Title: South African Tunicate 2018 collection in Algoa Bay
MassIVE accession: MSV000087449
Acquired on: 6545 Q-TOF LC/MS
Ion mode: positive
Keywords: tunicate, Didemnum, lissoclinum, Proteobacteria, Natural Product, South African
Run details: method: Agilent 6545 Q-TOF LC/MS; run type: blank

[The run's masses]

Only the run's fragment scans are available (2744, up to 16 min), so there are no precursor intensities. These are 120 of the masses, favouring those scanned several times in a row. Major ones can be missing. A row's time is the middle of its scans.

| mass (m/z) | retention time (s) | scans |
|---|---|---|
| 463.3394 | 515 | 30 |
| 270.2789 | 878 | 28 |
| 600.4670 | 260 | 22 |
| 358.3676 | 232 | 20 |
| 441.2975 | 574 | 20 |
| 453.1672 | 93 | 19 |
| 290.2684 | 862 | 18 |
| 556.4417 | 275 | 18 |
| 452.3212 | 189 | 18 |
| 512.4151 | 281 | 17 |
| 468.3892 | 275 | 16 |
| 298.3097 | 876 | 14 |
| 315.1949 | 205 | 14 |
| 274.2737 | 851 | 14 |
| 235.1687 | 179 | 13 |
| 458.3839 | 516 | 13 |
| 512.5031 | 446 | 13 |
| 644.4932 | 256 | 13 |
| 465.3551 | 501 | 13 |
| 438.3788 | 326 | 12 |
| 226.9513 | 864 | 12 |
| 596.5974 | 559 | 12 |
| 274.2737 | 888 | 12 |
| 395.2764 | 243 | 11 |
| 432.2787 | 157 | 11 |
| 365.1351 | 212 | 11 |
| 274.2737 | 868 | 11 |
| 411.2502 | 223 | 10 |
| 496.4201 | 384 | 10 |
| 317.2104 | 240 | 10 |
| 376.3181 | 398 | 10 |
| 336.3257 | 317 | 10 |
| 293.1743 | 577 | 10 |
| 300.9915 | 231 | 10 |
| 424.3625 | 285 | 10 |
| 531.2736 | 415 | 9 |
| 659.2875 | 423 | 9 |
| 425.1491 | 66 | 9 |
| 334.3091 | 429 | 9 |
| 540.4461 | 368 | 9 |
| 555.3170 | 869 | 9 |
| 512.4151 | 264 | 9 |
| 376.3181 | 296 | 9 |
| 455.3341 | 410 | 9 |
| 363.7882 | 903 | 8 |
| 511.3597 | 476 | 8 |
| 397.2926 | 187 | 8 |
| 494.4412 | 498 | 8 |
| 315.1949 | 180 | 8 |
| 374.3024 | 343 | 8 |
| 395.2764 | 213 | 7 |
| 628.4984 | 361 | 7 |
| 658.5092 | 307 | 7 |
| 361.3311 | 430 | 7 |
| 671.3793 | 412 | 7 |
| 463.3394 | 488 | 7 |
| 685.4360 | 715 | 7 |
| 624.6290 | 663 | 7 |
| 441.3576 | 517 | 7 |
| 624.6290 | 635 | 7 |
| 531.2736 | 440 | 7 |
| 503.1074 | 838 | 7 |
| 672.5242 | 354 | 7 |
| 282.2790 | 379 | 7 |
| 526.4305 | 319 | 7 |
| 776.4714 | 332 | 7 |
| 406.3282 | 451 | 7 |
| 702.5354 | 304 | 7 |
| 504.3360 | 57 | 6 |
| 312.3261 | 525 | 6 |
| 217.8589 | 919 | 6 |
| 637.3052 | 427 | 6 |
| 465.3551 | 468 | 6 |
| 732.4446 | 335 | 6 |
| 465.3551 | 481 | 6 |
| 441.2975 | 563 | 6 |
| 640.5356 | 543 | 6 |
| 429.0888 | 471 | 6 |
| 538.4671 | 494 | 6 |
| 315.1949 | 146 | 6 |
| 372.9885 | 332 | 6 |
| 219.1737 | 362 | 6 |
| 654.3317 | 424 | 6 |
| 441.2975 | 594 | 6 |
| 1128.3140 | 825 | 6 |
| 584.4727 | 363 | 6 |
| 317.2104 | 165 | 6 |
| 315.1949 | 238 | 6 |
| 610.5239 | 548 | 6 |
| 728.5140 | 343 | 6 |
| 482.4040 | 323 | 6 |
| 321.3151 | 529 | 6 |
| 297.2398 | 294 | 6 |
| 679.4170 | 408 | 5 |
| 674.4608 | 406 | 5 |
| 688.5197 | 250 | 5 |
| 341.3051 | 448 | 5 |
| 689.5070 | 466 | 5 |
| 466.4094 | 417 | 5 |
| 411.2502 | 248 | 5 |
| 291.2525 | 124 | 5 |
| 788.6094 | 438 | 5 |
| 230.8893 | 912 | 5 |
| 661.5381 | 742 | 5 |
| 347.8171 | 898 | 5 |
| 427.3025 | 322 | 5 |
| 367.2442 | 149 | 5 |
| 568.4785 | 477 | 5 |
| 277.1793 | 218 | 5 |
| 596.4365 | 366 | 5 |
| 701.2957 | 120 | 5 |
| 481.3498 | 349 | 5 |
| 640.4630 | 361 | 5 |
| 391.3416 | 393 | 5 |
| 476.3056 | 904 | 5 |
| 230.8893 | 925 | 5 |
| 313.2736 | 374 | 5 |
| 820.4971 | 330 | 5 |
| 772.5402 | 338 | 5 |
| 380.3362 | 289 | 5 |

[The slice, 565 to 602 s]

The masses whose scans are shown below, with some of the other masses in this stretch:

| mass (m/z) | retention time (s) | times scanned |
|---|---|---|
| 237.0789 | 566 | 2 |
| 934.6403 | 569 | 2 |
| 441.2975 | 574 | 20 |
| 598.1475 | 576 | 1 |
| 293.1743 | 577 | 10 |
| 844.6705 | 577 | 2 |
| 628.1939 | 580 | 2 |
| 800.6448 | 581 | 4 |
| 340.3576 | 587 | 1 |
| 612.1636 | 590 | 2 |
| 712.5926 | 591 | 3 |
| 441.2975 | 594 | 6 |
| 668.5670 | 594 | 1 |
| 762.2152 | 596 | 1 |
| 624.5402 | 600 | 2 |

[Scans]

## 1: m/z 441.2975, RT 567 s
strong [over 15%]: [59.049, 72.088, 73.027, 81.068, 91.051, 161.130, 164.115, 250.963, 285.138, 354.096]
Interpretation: Ion formula C26H42NaO4+; adduct and structure open. This scan alone may not settle the call. Much of the strong signal is not assigned to this ion.

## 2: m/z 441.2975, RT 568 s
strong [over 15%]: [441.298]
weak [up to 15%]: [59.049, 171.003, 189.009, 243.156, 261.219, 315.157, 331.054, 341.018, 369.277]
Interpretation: Likely formula C26H42O4 ([M+Na]+, ion C26H42NaO4+). (p = 0.71). Class: Benzene and substituted derivatives.
Peak assignments: 441.298: C26H42NaO4+ precursor; 315.157: C17H24NaO4+; 261.219: C16H30NaO+; 243.156: C11H24NaO4+; 59.049: C3H7O+
Possible structures for C26H42O4 [M+Na]+ (probability): Diisononyl phthalate, CC(C)CCCCCCOC(=O)c1ccccc1C(=O)OCCCCCCC(C)C 0.44; Bis(3,5,5-trimethylhexyl) phthalate, CC(CCOC(=O)c1ccccc1C(=O)OCCC(C)CC(C)(C)C)CC(C)(C)C 0.04; none of these 0.52

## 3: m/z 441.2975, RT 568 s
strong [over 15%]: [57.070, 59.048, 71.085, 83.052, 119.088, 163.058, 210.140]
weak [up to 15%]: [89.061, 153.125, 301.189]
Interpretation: Ion formula C26H42NaO4+; adduct and structure open. This scan alone may not settle the call.

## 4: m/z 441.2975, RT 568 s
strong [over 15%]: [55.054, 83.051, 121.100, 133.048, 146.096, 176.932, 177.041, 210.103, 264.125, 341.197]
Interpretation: Tentative composition C26H42NaO4+. This scan alone may not settle the call. Much of the strong signal is not assigned to this ion.

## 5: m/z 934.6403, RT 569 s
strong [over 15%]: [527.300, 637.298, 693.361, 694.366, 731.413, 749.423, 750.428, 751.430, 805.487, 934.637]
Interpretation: [M+NH4]+ of C56H84O10, probably CC(C)(C)c1cc(CCC(=O)OCC(CO)(COC(=O)CCc2cc(C(C)(C)C)c(O)c(C(C)(C)C)c2)COC(=O)CCc2cc(C(C)(C)C)c(O)c(C(C)(C)C)c2)cc(C(C)(C)C)c1O. This scan alone may not settle the call. (p = 0.70).
Peak assignments: 934.637: C56H88NO10+ precursor; 805.487: C48H69O10+; 749.423: C44H61O10+; 693.361: C40H53O10+; 637.298: C36H45O10+; 527.300: C31H43O7+
Possible structures for C56H84O10 [M+NH4]+ (probability): CC(C)(C)c1cc(CCC(=O)OCC(CO)(COC(=O)CCc2cc(C(C)(C)C)c(O)c(C(C)(C)C)c2)COC(=O)CCc2cc(C(C)(C)C)c(O)c(C(C)(C)C)c2)cc(C(C)(C)C)c1O 0.70; none of these 0.30

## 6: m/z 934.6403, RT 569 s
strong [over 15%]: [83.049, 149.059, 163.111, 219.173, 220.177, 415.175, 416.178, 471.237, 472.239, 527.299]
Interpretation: [M+NH4]+ of C56H84O10, probably CC(C)(C)c1cc(CCC(=O)OCC(CO)(COC(=O)CCc2cc(C(C)(C)C)c(O)c(C(C)(C)C)c2)COC(=O)CCc2cc(C(C)(C)C)c(O)c(C(C)(C)C)c2)cc(C(C)(C)C)c1O. (p = 0.73).
Peak assignments: 527.299: C31H43O7+; 471.237: C27H35O7+; 415.175: C23H27O7+; 219.173: C15H23O+; 163.111: C11H15O+; 149.059: C9H9O2+; 83.049: C5H7O+
Possible structures for C56H84O10 [M+NH4]+ (probability): CC(C)(C)c1cc(CCC(=O)OCC(CO)(COC(=O)CCc2cc(C(C)(C)C)c(O)c(C(C)(C)C)c2)COC(=O)CCc2cc(C(C)(C)C)c(O)c(C(C)(C)C)c2)cc(C(C)(C)C)c1O 0.73; none of these 0.27

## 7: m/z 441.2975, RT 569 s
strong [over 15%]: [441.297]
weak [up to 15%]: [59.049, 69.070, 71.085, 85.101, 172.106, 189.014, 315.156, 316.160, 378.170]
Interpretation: Likely formula C26H42O4 ([M+Na]+, ion C26H42NaO4+). (p = 0.77). Class: Benzene and substituted derivatives.
Peak assignments: 441.297: C26H42NaO4+ precursor; 315.156: C17H24NaO4+; 85.101: C6H13+; 71.085: C5H11+; 69.070: C5H9+; 59.049: C3H7O+
Possible structures for C26H42O4 [M+Na]+ (probability): Diisononyl phthalate, CC(C)CCCCCCOC(=O)c1ccccc1C(=O)OCCCCCCC(C)C 0.24; Dinonyl phthalate, CCCCCCCCCOC(=O)c1ccccc1C(=O)OCCCCCCCCC 0.06; Di(2-nonyl) phthalate, CCCCCCCC(C)OC(=O)c1ccccc1C(=O)OC(C)CCCCCCC 0.05; 2-O-(4-methyloctyl) 1-O-nonyl benzene-1,2-dicarboxylate, CCCCCCCCCOC(=O)c1ccccc1C(=O)OCCCC(C)CCCC 0.05; bis(2-methyloctyl) benzene-1,2-dicarboxylate, CCCCCCC(C)COC(=O)c1ccccc1C(=O)OCC(C)CCCCCC 0.04; none of these 0.56

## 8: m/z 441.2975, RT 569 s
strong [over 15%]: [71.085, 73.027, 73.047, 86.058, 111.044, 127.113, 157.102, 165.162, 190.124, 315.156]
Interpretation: Tentative composition C26H42NaO4+. This scan alone may not settle the call.

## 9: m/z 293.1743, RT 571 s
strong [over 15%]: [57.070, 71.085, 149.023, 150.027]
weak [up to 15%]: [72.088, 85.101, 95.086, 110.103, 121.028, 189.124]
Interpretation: Likely formula C17H24O4 ([M+H]+, ion C17H25O4+). (p = 0.95). Class: Benzene and substituted derivatives.
Peak assignments: 149.023: C8H5O3+; 121.028: C7H5O2+; 95.086: C7H11+; 85.101: C6H13+; 71.085: C5H11+; 57.070: C4H9+
Possible structures for C17H24O4 [M+H]+ (probability): monoisononyl phthalate, CC(C)CCCCCCOC(=O)c1ccccc1C(=O)O 0.18; 2-nonoxycarbonylbenzoic acid, CCCCCCCCCOC(=O)c1ccccc1C(=O)O 0.17; none of these 0.65

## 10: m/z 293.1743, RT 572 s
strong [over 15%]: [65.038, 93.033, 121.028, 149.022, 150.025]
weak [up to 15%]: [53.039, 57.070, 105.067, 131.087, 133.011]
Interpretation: Likely formula C17H24O4 ([M+H]+, ion C17H25O4+). (p = 0.97). Class: Benzene and substituted derivatives.
Peak assignments: 149.022: C8H5O3+; 121.028: C7H5O2+; 93.033: C6H5O+; 65.038: C5H5+; 57.070: C4H9+; 53.039: C4H5+
Possible structures for C17H24O4 [M+H]+ (probability): monoisononyl phthalate, CC(C)CCCCCCOC(=O)c1ccccc1C(=O)O 0.12; 2-nonoxycarbonylbenzoic acid, CCCCCCCCCOC(=O)c1ccccc1C(=O)O 0.08; none of these 0.80

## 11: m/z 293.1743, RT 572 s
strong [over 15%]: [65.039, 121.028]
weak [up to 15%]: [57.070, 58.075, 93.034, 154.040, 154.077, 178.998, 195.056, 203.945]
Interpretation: Likely formula C17H24O4 ([M+H]+, ion C17H25O4+). (p = 0.91).
Peak assignments: 121.028: C7H5O2+; 65.039: C5H5+; 57.070: C4H9+

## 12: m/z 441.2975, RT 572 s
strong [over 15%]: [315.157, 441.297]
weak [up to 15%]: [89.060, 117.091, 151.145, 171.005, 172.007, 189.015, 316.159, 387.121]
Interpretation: Likely Diisononyl phthalate, CC(C)CCCCCCOC(=O)c1ccccc1C(=O)OCCCCCCC(C)C or a close isomer (C26H42O4, [M+Na]+). (p = 0.70).
Peak assignments: 441.297: C26H42NaO4+ precursor; 315.157: C17H24NaO4+; 189.015: C8H6NaO4+; 117.091: C6H13O2+
Possible structures for C26H42O4 [M+Na]+ (probability): Diisononyl phthalate, CC(C)CCCCCCOC(=O)c1ccccc1C(=O)OCCCCCCC(C)C 0.49; Bis(3,5,5-trimethylhexyl) phthalate, CC(CCOC(=O)c1ccccc1C(=O)OCCC(C)CC(C)(C)C)CC(C)(C)C 0.12; bis(2,4-dimethylheptyl) benzene-1,2-dicarboxylate, CCCC(C)CC(C)COC(=O)c1ccccc1C(=O)OCC(C)CC(C)CCC 0.08; Dinonyl phthalate, CCCCCCCCCOC(=O)c1ccccc1C(=O)OCCCCCCCCC 0.05; Di(2,6-dimethyl-4-heptyl) phthalate, CC(C)CC(CC(C)C)OC(=O)c1ccccc1C(=O)OC(CC(C)C)CC(C)C 0.04; none of these 0.22

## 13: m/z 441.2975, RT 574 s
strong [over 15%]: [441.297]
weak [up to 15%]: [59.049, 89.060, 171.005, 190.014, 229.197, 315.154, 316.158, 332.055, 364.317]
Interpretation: Ion formula C26H42NaO4+; adduct and structure open. This scan alone may not settle the call.

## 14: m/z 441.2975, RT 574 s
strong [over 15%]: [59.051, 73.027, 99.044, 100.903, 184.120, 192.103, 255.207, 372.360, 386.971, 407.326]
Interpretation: Ion formula C26H42NaO4+; adduct and structure open. This scan alone may not settle the call. Much of the strong signal is not assigned to this ion.

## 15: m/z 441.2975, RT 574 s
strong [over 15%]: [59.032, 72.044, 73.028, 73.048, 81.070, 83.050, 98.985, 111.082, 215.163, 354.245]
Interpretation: Ion formula C26H42NaO4+; adduct and structure open. This scan alone may not settle the call.

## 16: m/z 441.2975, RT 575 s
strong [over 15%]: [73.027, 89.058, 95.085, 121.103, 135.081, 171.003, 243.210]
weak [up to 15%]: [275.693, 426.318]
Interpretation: Tentative composition C26H42NaO4+. This scan alone may not settle the call.

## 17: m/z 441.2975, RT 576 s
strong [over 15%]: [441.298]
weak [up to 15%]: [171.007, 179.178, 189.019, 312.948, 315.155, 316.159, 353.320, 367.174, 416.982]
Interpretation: Likely Diisononyl phthalate, CC(C)CCCCCCOC(=O)c1ccccc1C(=O)OCCCCCCC(C)C or a close isomer (C26H42O4, [M+Na]+). (p = 0.72). Class: Benzene and substituted derivatives.
Peak assignments: 441.298: C26H42NaO4+ precursor; 315.155: C17H24NaO4+
Possible structures for C26H42O4 [M+Na]+ (probability): Diisononyl phthalate, CC(C)CCCCCCOC(=O)c1ccccc1C(=O)OCCCCCCC(C)C 0.50; Bis(3,5,5-trimethylhexyl) phthalate, CC(CCOC(=O)c1ccccc1C(=O)OCCC(C)CC(C)(C)C)CC(C)(C)C 0.12; bis(2,4-dimethylheptyl) benzene-1,2-dicarboxylate, CCCC(C)CC(C)COC(=O)c1ccccc1C(=O)OCC(C)CC(C)CCC 0.08; Dinonyl phthalate, CCCCCCCCCOC(=O)c1ccccc1C(=O)OCCCCCCCCC 0.05; Di(2,6-dimethyl-4-heptyl) phthalate, CC(C)CC(CC(C)C)OC(=O)c1ccccc1C(=O)OC(CC(C)C)CC(C)C 0.04; none of these 0.21

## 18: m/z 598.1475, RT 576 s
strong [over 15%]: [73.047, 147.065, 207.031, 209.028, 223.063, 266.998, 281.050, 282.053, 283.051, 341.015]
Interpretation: Likely siloxane background ion. (p = 0.95)

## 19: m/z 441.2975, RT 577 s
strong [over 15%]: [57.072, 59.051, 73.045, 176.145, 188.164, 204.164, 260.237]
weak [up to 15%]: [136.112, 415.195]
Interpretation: Ion formula C26H42NaO4+; adduct and structure open. This scan alone may not settle the call. Much of the strong signal is not assigned to this ion.

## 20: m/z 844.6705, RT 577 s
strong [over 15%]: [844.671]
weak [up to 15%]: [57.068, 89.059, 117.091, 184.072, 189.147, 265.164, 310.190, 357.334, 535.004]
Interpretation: By mass alone: 89.059 C4H9O2+. No formula scored well. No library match.

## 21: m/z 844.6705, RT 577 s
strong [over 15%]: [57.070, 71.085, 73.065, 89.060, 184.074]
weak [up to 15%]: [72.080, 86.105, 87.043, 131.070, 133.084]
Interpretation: Likely formula C44H90O13 ([M+NH4]+, ion C44H94NO13+). (p = 0.74).
Peak assignments: 131.070: C6H11O3+; 87.043: C4H7O2+; 73.065: C4H9O+; 71.085: C5H11+; 57.070: C4H9+

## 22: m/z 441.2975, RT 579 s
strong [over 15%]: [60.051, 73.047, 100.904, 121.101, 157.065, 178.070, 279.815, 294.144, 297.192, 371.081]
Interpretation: Tentative composition C26H42NaO4+. This scan alone may not settle the call. Much of the strong signal is not assigned to this ion.

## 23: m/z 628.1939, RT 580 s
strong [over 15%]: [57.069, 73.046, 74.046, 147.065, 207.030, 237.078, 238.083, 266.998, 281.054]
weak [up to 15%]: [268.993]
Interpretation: By mass alone: 57.069 C4H9+. No formula scored well. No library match.

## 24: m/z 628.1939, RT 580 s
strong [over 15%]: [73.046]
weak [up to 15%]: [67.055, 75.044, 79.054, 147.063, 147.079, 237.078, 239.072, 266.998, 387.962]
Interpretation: By mass alone: 79.054 C6H7+, 75.044 C3H7O2+, 67.055 C5H7+. No formula scored well. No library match.

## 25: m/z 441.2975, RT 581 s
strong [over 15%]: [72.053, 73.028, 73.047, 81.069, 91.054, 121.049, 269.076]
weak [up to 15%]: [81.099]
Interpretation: Ion formula C26H42NaO4+; adduct and structure open. This scan alone may not settle the call.

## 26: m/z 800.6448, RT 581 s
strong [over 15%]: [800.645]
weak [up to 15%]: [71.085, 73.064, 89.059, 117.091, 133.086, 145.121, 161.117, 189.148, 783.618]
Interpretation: Likely formula C42H86O12 ([M+NH4]+, ion C42H90NO12+). (p = 0.74).
Peak assignments: 800.645: C42H90NO12+ precursor; 783.618: C42H87O12+ (NH3 lost); 189.148: C10H21O3+; 161.117: C8H17O3+; 117.091: C6H13O2+; 73.064: C4H9O+; 71.085: C5H11+
Possible structures for C42H86O12 [M+NH4]+ (probability): CCCCCCCCCCCCCCCCOCCOCCOCCOCCOCCOCCOCCOCCOCCOCCOCCOCCCC 0.18; CCCCCCCCCCOCCOCCOCCOCCOCCOCCOCCOCCOCCOCCOCCOCCCCCCCCCC 0.05; CCCCCCCCCCCCOCCOCCOCCOCCOCCOCCOCCOCCOCCOCCOCCOCCCCCCCC 0.04; CCCCCCCCCCCCCCCCCCOCCOCCOCCOCCOCCOCCOCCOCCOCCOCCOCCOCC 0.03; none of these 0.70

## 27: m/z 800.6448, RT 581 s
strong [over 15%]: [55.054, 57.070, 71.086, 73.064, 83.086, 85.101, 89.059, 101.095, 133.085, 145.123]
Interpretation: Likely formula C42H86O12 ([M+NH4]+, ion C42H90NO12+). (p = 0.92).
Peak assignments: 145.123: C8H17O2+; 101.095: C6H13O+; 85.101: C6H13+; 83.086: C6H11+; 73.064: C4H9O+; 71.086: C5H11+; 57.070: C4H9+; 55.054: C4H7+
Possible structures for C42H86O12 [M+NH4]+ (probability): CCCCCCCCCCCCCCCCOCCOCCOCCOCCOCCOCCOCCOCCOCCOCCOCCOCCCC 0.21; none of these 0.79

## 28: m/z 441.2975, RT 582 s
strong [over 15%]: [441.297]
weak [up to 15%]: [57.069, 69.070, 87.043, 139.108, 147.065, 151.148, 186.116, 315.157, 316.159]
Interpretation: Likely formula C26H42O4 ([M+Na]+, ion C26H42NaO4+). (p = 0.71). Class: Benzene and substituted derivatives.
Peak assignments: 441.297: C26H42NaO4+ precursor; 315.157: C17H24NaO4+; 151.148: C11H19+; 147.065: C6H11O4+; 139.108: C7H16NaO+; 69.070: C5H9+; 57.069: C4H9+

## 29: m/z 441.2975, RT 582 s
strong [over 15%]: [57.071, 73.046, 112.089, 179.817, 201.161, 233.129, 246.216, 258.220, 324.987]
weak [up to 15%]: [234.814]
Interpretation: Tentative composition C26H42NaO4+. This scan alone may not settle the call.

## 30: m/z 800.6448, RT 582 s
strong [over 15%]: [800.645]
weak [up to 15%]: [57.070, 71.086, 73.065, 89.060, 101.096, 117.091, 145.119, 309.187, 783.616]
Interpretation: Tentative composition C42H90NO12+. (p = 0.57).
Peak assignments: 800.645: C42H90NO12+ precursor; 783.616: C42H87O12+ (NH3 lost); 117.091: C6H13O2+; 101.096: C6H13O+; 73.065: C4H9O+; 71.086: C5H11+; 57.070: C4H9+

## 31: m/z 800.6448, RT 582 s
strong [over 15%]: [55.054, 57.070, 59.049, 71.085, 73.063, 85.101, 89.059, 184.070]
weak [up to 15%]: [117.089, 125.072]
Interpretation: Likely formula C42H86O12 ([M+NH4]+, ion C42H90NO12+). (p = 0.90).
Peak assignments: 85.101: C6H13+; 71.085: C5H11+; 59.049: C3H7O+; 57.070: C4H9+; 55.054: C4H7+
Possible structures for C42H86O12 [M+NH4]+ (probability): CCCCCCCCCCCCCCCCOCCOCCOCCOCCOCCOCCOCCOCCOCCOCCOCCOCCCC 0.21; none of these 0.79

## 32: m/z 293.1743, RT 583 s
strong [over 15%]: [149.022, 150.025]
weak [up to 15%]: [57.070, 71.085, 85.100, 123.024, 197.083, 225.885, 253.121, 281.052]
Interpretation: Likely formula C17H24O4 ([M+H]+, ion C17H25O4+). (p = 0.92). Class: Benzene and substituted derivatives. This scan alone may not settle the call.
Peak assignments: 149.022: C8H5O3+; 71.085: C5H11+; 57.070: C4H9+
Possible structures for C17H24O4 [M+H]+ (probability): monoisononyl phthalate, CC(C)CCCCCCOC(=O)c1ccccc1C(=O)O 0.12; 1-O-butyl 2-O-pentyl benzene-1,2-dicarboxylate, CCCCCOC(=O)c1ccccc1C(=O)OCCCC 0.07; 2-nonoxycarbonylbenzoic acid, CCCCCCCCCOC(=O)c1ccccc1C(=O)O 0.04; none of these 0.77

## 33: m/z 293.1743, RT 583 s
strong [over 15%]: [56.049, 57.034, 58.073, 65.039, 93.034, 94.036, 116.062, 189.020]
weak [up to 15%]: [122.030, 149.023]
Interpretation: Likely formula C17H24O4 ([M+H]+, ion C17H25O4+). (p = 0.70).
Peak assignments: 149.023: C8H5O3+; 116.062: C9H8+•; 93.034: C6H5O+; 65.039: C5H5+; 57.034: C3H5O+

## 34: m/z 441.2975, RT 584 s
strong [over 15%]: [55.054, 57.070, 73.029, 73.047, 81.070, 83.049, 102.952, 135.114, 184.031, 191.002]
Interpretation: Tentative composition C26H42NaO4+. (p = 0.89). Class: Benzene and substituted derivatives. This scan alone may not settle the call.
Peak assignments: 83.049: C5H7O+; 81.070: C6H9+; 73.029: C3H5O2+; 57.070: C4H9+; 55.054: C4H7+
Possible structures for C26H42O4 [M+Na]+ (probability): Diisononyl phthalate, CC(C)CCCCCCOC(=O)c1ccccc1C(=O)OCCCCCCC(C)C 0.23; bis(2-ethylheptyl) benzene-1,2-dicarboxylate, CCCCCC(CC)COC(=O)c1ccccc1C(=O)OCC(CC)CCCCC 0.07; bis(2,5-dimethylheptyl) benzene-1,2-dicarboxylate, CCC(C)CCC(C)COC(=O)c1ccccc1C(=O)OCC(C)CCC(C)CC 0.06; bis(2-methyloctyl) benzene-1,2-dicarboxylate, CCCCCCC(C)COC(=O)c1ccccc1C(=O)OCC(C)CCCCCC 0.05; CCCCC(CC)CCOC(=O)c1ccccc1C(=O)OCC(C)CCC(C)CC 0.03; none of these 0.56

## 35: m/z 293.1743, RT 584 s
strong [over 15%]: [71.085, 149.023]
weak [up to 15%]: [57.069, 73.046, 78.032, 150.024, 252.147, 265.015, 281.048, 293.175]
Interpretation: Likely formula C17H24O4 ([M+H]+, ion C17H25O4+). (p = 0.91). Class: Benzene and substituted derivatives. This scan alone may not settle the call.
Peak assignments: 293.175: C17H25O4+ precursor; 149.023: C8H5O3+; 71.085: C5H11+; 57.069: C4H9+
Possible structures for C17H24O4 [M+H]+ (probability): monoisononyl phthalate, CC(C)CCCCCCOC(=O)c1ccccc1C(=O)O 0.12; 1-O-butyl 2-O-pentyl benzene-1,2-dicarboxylate, CCCCCOC(=O)c1ccccc1C(=O)OCCCC 0.07; 2-nonoxycarbonylbenzoic acid, CCCCCCCCCOC(=O)c1ccccc1C(=O)O 0.04; none of these 0.77

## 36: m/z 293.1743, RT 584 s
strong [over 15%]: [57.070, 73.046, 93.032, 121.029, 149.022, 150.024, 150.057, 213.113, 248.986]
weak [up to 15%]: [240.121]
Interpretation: Likely formula C17H24O4 ([M+H]+, ion C17H25O4+).

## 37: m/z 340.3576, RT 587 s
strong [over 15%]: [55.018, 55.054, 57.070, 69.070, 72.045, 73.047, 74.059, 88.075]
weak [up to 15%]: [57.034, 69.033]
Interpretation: Likely formula C22H45NO ([M+H]+, ion C22H46NO+). (p = 0.90).
Peak assignments: 72.045: C3H6NO+; 69.070: C5H9+; 69.033: C4H5O+; 57.070: C4H9+; 57.034: C3H5O+; 55.054: C4H7+; 55.018: C3H3O+
Possible structures for C22H45NO [M+H]+ (probability): Docosanamide, CCCCCCCCCCCCCCCCCCCCCC(N)=O 0.46; none of these 0.54

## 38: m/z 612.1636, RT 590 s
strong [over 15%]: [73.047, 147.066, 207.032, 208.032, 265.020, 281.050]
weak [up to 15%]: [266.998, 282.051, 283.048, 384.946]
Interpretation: Likely siloxane background ion. This scan alone may not settle the call. (p = 0.93)

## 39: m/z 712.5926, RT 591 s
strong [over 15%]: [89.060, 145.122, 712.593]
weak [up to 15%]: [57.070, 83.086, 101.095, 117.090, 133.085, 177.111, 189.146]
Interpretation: Likely formula C38H78O10 ([M+NH4]+, ion C38H82NO10+). (p = 0.74). Class: Organooxygen compounds.
Peak assignments: 712.593: C38H82NO10+ precursor; 145.122: C8H17O2+; 117.090: C6H13O2+; 101.095: C6H13O+; 83.086: C6H11+; 57.070: C4H9+
Possible structures for C38H78O10 [M+NH4]+ (probability): CCCCCCCCCCCCCCCCOCCOCCOCCOCCOCCOCCOCCOCCOCCOCCCC 0.37; CCCCCCCCCCCCOCCOCCOCCOCCOCCOCCOCCOCCOCCOCCCCCCCC 0.17; CCCCCCCCCCOCCOCCOCCOCCOCCOCCOCCOCCOCCOCCCCCCCCCC 0.06; CCCCCCCCCCCCCOCCOCCOCCOCCOCCOCCOCCOCCOCCOCCCCCCC 0.03; none of these 0.37

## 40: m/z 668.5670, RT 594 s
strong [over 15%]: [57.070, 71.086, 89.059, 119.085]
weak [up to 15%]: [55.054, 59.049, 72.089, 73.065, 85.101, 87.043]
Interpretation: Tentative composition C36H78NO9+. This scan alone may not settle the call. (p = 0.69).
Peak assignments: 119.085: C9H11+; 87.043: C4H7O2+; 85.101: C6H13+; 73.065: C4H9O+; 71.086: C5H11+; 59.049: C3H7O+; 57.070: C4H9+; 55.054: C4H7+
Possible structures for C36H74O9 [M+NH4]+ (probability): CCCCCCCCCCOCCOCCOCCOCCOCCOCCOCCOCCOCCCCCCCCCC 0.23; CCCCCCCCCCCCCOCCOCCOCCOCCOCCOCCOCCOCCOCCCCCCC 0.04; CCCCCCCCCCCCCCCOCCOCCOCCOCCOCCOCCOCCOCCOCCCCC 0.03; CCCCCCCCCCCCOCCOCCOCCOCCOCCOCCOCCOCCOCCCCCCCC 0.03; CCCCCCCCCCCCCCCCOCCOCCOCCOCCOCCOCCOCCOCCOCCCC 0.03; none of these 0.64

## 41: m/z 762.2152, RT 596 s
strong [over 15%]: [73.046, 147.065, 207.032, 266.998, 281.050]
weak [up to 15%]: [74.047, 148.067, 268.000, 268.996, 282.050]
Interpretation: Likely siloxane background ion. (p = 0.95)

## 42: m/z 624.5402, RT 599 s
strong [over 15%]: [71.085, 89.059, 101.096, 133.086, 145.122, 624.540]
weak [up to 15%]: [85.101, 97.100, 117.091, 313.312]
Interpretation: Likely formula C34H70O8 ([M+NH4]+, ion C34H74NO8+). (p = 0.74).
Peak assignments: 624.540: C34H74NO8+ precursor; 145.122: C8H17O2+; 117.091: C6H13O2+; 101.096: C6H13O+; 97.100: C7H13+; 85.101: C6H13+; 71.085: C5H11+
Possible structures for C34H70O8 [M+NH4]+ (probability): CCCCCCCCCCOCCOCCOCCOCCOCCOCCOCCOCCCCCCCCCC 0.29; CCCCCCCCCCCCCCCCOCCOCCOCCOCCOCCOCCOCCOCCCC 0.23; CCCCCCCCCCCCOCCOCCOCCOCCOCCOCCOCCOCCCCCCCC 0.05; none of these 0.43

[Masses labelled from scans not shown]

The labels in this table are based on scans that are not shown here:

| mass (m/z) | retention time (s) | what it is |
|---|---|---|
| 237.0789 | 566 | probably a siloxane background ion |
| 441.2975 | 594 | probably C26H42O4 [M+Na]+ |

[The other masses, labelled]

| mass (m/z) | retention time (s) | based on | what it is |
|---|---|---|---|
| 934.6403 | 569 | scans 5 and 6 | likely CC(C)(C)c1cc(CCC(=O)OCC(CO)(COC(=O)CCc2cc(C(C)(C)C)c(O)c(C(C)(C)C)c2)COC(=O)CCc2cc(C(C)(C)C)c(O)c(C(C)(C)C)c2)cc(C(C)(C)C)c1O, C56H84O10 [M+NH4]+, usually a lab contaminant |
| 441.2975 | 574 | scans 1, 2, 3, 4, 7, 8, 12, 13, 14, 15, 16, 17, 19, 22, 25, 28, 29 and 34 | likely Diisononyl phthalate or an isomer, C26H42O4 [M+Na]+, usually a lab contaminant |
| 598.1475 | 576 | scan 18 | probably a siloxane background ion |
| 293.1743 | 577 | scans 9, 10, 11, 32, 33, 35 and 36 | probably C17H24O4 [M+H]+ |
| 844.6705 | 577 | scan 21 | probably C44H90O13 [M+NH4]+ |
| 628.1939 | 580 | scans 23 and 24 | unknown |
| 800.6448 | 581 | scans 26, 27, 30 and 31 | probably C42H86O12 [M+NH4]+ |
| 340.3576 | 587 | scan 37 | probably C22H45NO [M+H]+ |
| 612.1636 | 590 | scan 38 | probably a siloxane background ion |
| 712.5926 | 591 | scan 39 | probably C38H78O10 [M+NH4]+ |
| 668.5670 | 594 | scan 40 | tentatively C36H78NO9+ |
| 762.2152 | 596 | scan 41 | probably a siloxane background ion |
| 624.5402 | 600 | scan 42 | probably C34H70O8 [M+NH4]+ |